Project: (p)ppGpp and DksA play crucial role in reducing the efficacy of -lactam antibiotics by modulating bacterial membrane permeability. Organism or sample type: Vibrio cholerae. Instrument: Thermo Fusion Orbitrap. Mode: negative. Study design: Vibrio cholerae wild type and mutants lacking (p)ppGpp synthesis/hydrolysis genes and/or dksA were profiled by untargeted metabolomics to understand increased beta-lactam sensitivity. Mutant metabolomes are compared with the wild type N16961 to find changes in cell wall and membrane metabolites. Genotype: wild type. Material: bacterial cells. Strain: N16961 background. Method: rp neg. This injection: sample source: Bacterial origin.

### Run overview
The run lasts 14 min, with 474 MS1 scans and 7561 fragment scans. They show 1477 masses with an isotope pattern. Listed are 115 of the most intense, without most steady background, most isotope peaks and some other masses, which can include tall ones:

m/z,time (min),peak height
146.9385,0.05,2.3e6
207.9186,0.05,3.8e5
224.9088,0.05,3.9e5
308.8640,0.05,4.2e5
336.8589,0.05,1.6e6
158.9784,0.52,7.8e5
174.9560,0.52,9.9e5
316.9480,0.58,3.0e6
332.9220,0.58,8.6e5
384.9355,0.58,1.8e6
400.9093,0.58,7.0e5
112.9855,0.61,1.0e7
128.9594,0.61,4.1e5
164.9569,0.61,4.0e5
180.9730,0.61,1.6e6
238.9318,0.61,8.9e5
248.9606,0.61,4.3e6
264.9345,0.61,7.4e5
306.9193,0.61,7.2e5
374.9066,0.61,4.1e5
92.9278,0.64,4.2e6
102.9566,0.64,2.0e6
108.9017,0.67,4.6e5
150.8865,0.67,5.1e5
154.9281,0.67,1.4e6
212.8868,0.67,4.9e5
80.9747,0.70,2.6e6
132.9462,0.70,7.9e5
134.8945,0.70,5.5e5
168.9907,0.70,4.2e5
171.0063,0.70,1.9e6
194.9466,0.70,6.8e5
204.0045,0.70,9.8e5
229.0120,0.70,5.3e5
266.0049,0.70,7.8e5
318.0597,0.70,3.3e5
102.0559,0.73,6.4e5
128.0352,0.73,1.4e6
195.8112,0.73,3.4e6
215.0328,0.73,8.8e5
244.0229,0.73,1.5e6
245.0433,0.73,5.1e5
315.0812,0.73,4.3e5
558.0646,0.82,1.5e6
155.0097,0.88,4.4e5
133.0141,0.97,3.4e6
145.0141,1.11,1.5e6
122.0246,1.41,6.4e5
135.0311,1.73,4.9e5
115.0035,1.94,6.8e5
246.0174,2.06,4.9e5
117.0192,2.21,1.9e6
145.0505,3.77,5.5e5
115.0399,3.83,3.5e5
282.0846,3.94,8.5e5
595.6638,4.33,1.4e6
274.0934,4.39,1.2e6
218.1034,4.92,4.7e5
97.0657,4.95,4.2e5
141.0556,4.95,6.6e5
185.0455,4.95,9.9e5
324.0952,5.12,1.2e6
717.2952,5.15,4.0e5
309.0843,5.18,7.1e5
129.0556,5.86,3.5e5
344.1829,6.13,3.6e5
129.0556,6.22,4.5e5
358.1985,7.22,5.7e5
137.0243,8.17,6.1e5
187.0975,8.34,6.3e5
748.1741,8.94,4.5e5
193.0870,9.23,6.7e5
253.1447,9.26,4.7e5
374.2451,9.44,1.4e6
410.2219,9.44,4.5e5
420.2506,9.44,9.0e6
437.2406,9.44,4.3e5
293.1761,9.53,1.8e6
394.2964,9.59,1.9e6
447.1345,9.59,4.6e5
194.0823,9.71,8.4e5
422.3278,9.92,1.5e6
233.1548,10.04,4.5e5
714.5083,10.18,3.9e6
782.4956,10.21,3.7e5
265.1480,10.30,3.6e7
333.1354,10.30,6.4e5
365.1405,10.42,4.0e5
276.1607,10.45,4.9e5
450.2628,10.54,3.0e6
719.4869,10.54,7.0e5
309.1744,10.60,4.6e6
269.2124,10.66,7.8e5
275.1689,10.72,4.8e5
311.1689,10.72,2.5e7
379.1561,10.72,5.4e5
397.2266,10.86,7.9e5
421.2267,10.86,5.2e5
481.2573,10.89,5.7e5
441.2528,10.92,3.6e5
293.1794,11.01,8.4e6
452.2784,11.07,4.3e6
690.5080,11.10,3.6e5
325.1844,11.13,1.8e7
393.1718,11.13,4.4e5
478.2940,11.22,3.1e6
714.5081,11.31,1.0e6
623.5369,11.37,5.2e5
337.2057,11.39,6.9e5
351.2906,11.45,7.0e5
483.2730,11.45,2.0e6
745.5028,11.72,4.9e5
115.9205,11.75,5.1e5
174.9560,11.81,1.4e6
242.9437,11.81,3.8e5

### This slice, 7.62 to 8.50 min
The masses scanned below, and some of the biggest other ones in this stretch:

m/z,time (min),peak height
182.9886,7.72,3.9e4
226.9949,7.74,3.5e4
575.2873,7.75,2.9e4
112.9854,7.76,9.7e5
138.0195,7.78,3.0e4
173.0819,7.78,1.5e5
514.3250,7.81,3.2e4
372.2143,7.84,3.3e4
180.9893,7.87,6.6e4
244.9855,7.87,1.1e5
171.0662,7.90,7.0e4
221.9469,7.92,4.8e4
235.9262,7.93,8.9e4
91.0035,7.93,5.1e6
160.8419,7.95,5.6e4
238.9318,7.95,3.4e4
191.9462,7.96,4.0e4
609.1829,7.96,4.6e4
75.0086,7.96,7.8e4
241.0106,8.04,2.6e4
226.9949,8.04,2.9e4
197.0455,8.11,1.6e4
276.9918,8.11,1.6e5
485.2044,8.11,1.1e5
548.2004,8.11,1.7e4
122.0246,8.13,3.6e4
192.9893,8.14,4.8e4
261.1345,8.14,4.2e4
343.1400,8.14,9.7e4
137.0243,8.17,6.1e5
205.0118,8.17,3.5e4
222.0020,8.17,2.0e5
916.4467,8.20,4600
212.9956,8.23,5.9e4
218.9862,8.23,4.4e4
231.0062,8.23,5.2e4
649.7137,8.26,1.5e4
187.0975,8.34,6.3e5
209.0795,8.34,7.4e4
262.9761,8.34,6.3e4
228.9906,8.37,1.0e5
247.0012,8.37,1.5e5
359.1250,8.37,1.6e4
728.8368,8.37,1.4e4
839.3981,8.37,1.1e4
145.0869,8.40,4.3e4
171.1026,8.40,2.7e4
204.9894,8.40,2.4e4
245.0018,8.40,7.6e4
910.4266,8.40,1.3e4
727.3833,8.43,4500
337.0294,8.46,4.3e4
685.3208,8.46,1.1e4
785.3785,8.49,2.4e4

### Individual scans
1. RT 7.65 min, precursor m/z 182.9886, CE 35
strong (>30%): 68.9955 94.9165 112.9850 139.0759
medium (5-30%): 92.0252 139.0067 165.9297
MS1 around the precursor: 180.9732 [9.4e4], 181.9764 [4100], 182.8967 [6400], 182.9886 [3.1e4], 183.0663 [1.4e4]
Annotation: The ion is C3HF6O2-. (p = 0.97). Class: Organooxygen compounds. This scan alone may not settle the call.
Peak formulas, by exact mass:
- 68.9955 CF3-
- 112.9850 C2F3O2- loss of CHF3

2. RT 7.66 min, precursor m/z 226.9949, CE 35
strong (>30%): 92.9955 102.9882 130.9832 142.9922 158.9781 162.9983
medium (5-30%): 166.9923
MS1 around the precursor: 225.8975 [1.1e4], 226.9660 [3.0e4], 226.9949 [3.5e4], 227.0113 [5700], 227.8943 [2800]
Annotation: The ion is C5H2F7O2-. (p = 0.99).
Peak formulas, by exact mass:
- 92.9955 C3F3-
- 142.9922 C4F5- loss of CH2F2O2
- 162.9983 C4HF6- loss of CHFO2

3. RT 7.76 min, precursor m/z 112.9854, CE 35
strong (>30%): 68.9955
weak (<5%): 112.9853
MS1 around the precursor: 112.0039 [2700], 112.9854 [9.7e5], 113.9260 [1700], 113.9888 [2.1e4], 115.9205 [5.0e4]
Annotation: The ion is C2F3O2-. (p = 0.97). Class: Carboxylic acids and derivatives. Possibly formed in the source.
Peak formulas, by exact mass:
- 68.9955 CF3- loss of CO2
- 112.9853 precursor

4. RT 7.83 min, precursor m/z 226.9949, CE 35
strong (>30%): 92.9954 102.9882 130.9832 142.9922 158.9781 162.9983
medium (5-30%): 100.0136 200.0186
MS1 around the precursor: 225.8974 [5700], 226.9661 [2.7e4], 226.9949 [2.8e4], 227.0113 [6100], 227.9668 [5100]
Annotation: The ion is C5H2F7O2-. (p = 0.99).
Peak formulas, by exact mass:
- 92.9954 C3F3-
- 100.0136 C5H2F2-•
- 142.9922 C4F5- loss of CH2F2O2
- 162.9983 C4HF6- loss of CHFO2

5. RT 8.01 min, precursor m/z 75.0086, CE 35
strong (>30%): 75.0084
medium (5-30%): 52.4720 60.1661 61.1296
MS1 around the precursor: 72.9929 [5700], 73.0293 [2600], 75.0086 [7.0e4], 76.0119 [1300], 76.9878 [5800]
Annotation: Best ion formula, uncertain: C2H3O3-. This scan alone may not settle the call.

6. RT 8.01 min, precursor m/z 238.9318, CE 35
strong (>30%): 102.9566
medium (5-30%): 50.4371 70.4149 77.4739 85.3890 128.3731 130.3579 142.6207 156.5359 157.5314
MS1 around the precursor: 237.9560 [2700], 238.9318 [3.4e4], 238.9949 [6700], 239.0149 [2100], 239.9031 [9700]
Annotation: Reads as salt cluster ion (C3H3O6ClNa3-). This scan alone may not settle the call. (p = 0.93)

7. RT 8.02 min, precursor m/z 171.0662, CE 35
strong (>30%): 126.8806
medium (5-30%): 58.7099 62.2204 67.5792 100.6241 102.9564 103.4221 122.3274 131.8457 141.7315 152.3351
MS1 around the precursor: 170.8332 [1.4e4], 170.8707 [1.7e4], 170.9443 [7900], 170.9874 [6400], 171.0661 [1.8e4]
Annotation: Best ion formula, uncertain: C8H11O4-. Some main peaks are unassigned, so the spectrum may be mixed. The spectrum may be mixed.

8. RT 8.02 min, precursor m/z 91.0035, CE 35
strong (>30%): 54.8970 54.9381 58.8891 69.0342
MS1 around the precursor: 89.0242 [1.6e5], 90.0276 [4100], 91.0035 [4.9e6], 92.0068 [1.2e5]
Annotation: Reads as inorganic or metal-containing ion. (p = 0.65)

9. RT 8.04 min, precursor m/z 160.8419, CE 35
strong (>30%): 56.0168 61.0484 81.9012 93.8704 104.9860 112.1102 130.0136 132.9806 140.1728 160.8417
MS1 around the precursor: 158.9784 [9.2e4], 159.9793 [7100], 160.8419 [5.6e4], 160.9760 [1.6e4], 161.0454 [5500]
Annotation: Reads as inorganic or metal-containing ion. This scan alone may not settle the call. (p = 0.78)

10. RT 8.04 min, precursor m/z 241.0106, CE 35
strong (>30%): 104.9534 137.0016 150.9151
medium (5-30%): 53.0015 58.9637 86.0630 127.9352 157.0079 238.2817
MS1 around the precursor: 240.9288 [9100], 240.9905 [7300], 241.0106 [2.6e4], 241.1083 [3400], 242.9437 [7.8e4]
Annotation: The ion is C6H4F7O2-. This scan alone may not settle the call. Some main peaks are unassigned, so the spectrum may be mixed.

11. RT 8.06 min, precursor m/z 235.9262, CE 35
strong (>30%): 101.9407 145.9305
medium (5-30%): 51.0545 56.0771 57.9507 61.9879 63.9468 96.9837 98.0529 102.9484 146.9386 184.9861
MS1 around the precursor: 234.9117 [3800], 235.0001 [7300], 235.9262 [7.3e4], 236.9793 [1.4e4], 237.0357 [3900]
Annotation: Reads as inorganic or metal-containing ion. (p = 0.80)

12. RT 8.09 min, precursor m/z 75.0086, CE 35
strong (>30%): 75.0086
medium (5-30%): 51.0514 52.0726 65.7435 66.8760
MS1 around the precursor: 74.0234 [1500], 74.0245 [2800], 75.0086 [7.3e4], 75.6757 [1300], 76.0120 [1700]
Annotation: Best ion formula, uncertain: C2H3O3-. This scan alone may not settle the call.

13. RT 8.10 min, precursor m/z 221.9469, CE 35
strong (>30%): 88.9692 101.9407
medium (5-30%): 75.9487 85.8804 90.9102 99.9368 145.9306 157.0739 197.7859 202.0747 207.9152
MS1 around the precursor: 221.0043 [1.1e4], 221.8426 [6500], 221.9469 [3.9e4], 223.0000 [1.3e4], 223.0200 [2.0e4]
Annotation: Reads as inorganic or metal-containing ion. (p = 0.65)

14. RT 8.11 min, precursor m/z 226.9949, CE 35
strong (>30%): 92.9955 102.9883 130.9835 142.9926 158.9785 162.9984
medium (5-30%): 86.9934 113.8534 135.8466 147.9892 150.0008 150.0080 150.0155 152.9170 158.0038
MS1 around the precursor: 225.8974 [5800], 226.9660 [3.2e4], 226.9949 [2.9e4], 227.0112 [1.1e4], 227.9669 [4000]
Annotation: Best ion formula, uncertain: C5H2F7O2-. This spectrum alone may not be enough to confirm it. Some main peaks are unassigned, so the spectrum may be mixed. The spectrum may be mixed.

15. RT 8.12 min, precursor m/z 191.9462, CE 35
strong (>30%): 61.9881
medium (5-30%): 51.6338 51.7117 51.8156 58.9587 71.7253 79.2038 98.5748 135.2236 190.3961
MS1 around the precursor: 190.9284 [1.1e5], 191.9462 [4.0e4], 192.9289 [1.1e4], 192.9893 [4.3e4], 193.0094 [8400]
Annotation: Reads as inorganic or metal-containing ion. This scan alone may not settle the call. (p = 0.78)

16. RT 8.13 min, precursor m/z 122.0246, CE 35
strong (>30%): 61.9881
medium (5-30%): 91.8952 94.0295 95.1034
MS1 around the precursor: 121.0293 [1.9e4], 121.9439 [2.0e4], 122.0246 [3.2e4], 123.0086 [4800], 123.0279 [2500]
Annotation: Best ion formula, uncertain: C6H4NO2-. This scan alone may not settle the call. Some main peaks are unassigned, so the spectrum may be mixed.

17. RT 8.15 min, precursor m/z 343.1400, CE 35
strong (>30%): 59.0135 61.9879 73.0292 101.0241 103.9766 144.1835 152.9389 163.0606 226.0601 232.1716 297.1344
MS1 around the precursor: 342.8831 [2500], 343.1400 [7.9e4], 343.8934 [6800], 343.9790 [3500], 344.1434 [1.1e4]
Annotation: Best ion formula, uncertain: C16H23O8-. This scan alone may not settle the call. (p = 0.83).
Peak formulas, by exact mass:
- 59.0135 C2H3O2-
- 73.0292 C3H5O2-
- 101.0241 C4H5O3-
- 163.0606 C6H11O5-
- 297.1344 C15H21O6- loss of CH2O2

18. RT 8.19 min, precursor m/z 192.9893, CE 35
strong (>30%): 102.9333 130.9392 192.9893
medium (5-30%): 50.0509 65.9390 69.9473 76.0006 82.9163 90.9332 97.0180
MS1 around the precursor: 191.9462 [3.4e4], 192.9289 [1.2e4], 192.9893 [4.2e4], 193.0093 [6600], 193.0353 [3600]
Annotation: Reads as inorganic or metal-containing ion. (p = 0.65)

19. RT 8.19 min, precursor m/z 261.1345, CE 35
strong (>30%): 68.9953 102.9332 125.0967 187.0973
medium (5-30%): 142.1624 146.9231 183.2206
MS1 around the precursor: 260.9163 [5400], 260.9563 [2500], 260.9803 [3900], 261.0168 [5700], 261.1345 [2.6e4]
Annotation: The ion is C12H21O6-. Some main peaks are unassigned, so the spectrum may be mixed.

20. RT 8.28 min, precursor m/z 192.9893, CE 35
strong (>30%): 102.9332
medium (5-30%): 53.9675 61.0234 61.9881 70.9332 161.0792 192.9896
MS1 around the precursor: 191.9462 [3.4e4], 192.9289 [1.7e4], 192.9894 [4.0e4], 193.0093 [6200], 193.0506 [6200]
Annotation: Reads as inorganic or metal-containing ion. This scan alone may not settle the call. (p = 0.78) The spectrum may be mixed.

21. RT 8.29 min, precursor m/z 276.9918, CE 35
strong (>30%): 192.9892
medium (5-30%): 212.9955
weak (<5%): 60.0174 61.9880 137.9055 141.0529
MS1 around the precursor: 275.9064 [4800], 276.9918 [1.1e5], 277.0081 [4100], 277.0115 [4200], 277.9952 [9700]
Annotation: Ion C6H4F6NaO4-, likely [M-H+HCOONa]- of C5H4F6O2; structure open. Another ion of the same compound would help confirm this. (p = 0.84).
Peak formulas, by exact mass:
- 192.9892 C5H2F4NaO2- loss of CH2F2O2
- 212.9955 C5H3F5NaO2- loss of CHFO2

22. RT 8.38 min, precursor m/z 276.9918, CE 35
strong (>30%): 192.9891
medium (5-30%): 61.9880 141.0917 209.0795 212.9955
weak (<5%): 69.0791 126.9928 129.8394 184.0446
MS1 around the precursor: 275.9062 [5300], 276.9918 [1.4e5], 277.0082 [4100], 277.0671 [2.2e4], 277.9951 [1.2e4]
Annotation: Ion C6H4F6NaO4-, likely [M-H+HCOONa]- of C5H4F6O2; structure open. Another ion of the same compound would help confirm this. (p = 0.89).
Peak formulas, by exact mass:
- 192.9891 C5H2F4NaO2- loss of CH2F2O2
- 212.9955 C5H3F5NaO2- loss of CHFO2

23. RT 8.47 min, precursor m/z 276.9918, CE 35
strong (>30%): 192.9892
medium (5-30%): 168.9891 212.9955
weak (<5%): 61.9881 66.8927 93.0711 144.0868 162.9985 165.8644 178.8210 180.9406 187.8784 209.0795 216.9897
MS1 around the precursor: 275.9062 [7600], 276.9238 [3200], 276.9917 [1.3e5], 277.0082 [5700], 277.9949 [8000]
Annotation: The ion is C6H4F6NaO4-. Another ion of the same compound would help confirm this. (p = 0.95).
Peak formulas, by exact mass:
- 168.9891 C3H2F4NaO2-
- 192.9892 C5H2F4NaO2- loss of CH2F2O2
- 212.9955 C5H3F5NaO2- loss of CHFO2

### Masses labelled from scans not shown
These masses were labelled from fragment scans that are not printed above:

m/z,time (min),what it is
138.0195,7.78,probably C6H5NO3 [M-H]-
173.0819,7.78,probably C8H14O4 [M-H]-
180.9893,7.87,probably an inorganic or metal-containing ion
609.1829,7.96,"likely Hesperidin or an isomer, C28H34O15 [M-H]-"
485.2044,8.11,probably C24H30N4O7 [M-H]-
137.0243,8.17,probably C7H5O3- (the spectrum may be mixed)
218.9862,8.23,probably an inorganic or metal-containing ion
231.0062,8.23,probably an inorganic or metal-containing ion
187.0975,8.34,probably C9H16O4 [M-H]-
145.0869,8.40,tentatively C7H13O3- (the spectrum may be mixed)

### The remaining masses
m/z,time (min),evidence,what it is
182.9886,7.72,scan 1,probably C3HF6O2-
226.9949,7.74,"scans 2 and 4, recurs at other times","C5H2F7O2- (perhaps background, or a peak's tail)"
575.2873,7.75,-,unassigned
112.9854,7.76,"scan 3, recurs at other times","C2F3O2- (perhaps background, or a peak's tail)"
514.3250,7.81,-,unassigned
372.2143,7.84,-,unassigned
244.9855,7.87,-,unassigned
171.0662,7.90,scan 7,tentatively C8H11O4- (the spectrum may be mixed)
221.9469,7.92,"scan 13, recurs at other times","probably an inorganic or metal-containing ion (perhaps background, or a peak's tail)"
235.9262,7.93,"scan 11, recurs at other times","probably an inorganic or metal-containing ion (perhaps background, or a peak's tail)"
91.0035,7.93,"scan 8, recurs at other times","probably an inorganic or metal-containing ion (perhaps background, or a peak's tail)"
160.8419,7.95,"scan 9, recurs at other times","probably an inorganic or metal-containing ion (perhaps background, or a peak's tail)"
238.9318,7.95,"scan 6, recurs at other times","probably a salt cluster ion (perhaps background, or a peak's tail)"
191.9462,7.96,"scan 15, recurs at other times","probably an inorganic or metal-containing ion (perhaps background, or a peak's tail)"
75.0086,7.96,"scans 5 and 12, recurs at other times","tentatively C2H3O3- (perhaps background, or a peak's tail)"
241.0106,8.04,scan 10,probably C6H4F7O2- (the spectrum may be mixed)
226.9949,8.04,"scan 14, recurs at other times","tentatively C5H2F7O2- (the spectrum may be mixed) (perhaps background, or a peak's tail)"
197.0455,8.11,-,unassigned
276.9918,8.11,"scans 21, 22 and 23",probably C5H4F6O2 [M-H+HCOONa]-
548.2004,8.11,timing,probably [M+NO3]- of the molecule that gives 485.2044 (C24H30N4O7)
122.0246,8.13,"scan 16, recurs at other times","tentatively C6H4NO2- (the spectrum may be mixed) (perhaps background, or a peak's tail)"
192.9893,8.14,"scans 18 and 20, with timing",probably an in-source fragment of the molecule that gives 276.9918 (C5H4F6O2)
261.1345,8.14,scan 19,probably C12H21O6- (the spectrum may be mixed)
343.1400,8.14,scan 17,tentatively C16H23O8-
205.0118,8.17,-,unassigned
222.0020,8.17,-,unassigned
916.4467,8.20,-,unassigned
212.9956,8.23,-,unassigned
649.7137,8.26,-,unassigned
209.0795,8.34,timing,probably [M+Na-2H]- of the molecule that gives 187.0975 (C9H16O4)
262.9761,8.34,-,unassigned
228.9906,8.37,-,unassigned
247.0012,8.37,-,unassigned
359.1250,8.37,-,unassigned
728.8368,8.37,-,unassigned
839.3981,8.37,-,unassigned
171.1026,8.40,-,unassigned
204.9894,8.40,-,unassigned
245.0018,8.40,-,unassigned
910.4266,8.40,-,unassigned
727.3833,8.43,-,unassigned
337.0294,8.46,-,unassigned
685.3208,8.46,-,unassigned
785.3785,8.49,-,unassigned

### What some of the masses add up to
- At 8.11 min, 2 masses probably come from one molecule, C5H4F6O2: 276.9918 [M-H+HCOONa]- and 192.9893 fragment.
- At 8.11 min, 2 masses probably come from one molecule, C24H30N4O7: 485.2044 [M-H]- and 548.2004 [M+NO3]-.
- At 8.34 min, 2 masses probably come from one molecule, C9H16O4: 187.0975 [M-H]- and 209.0795 [M+Na-2H]-.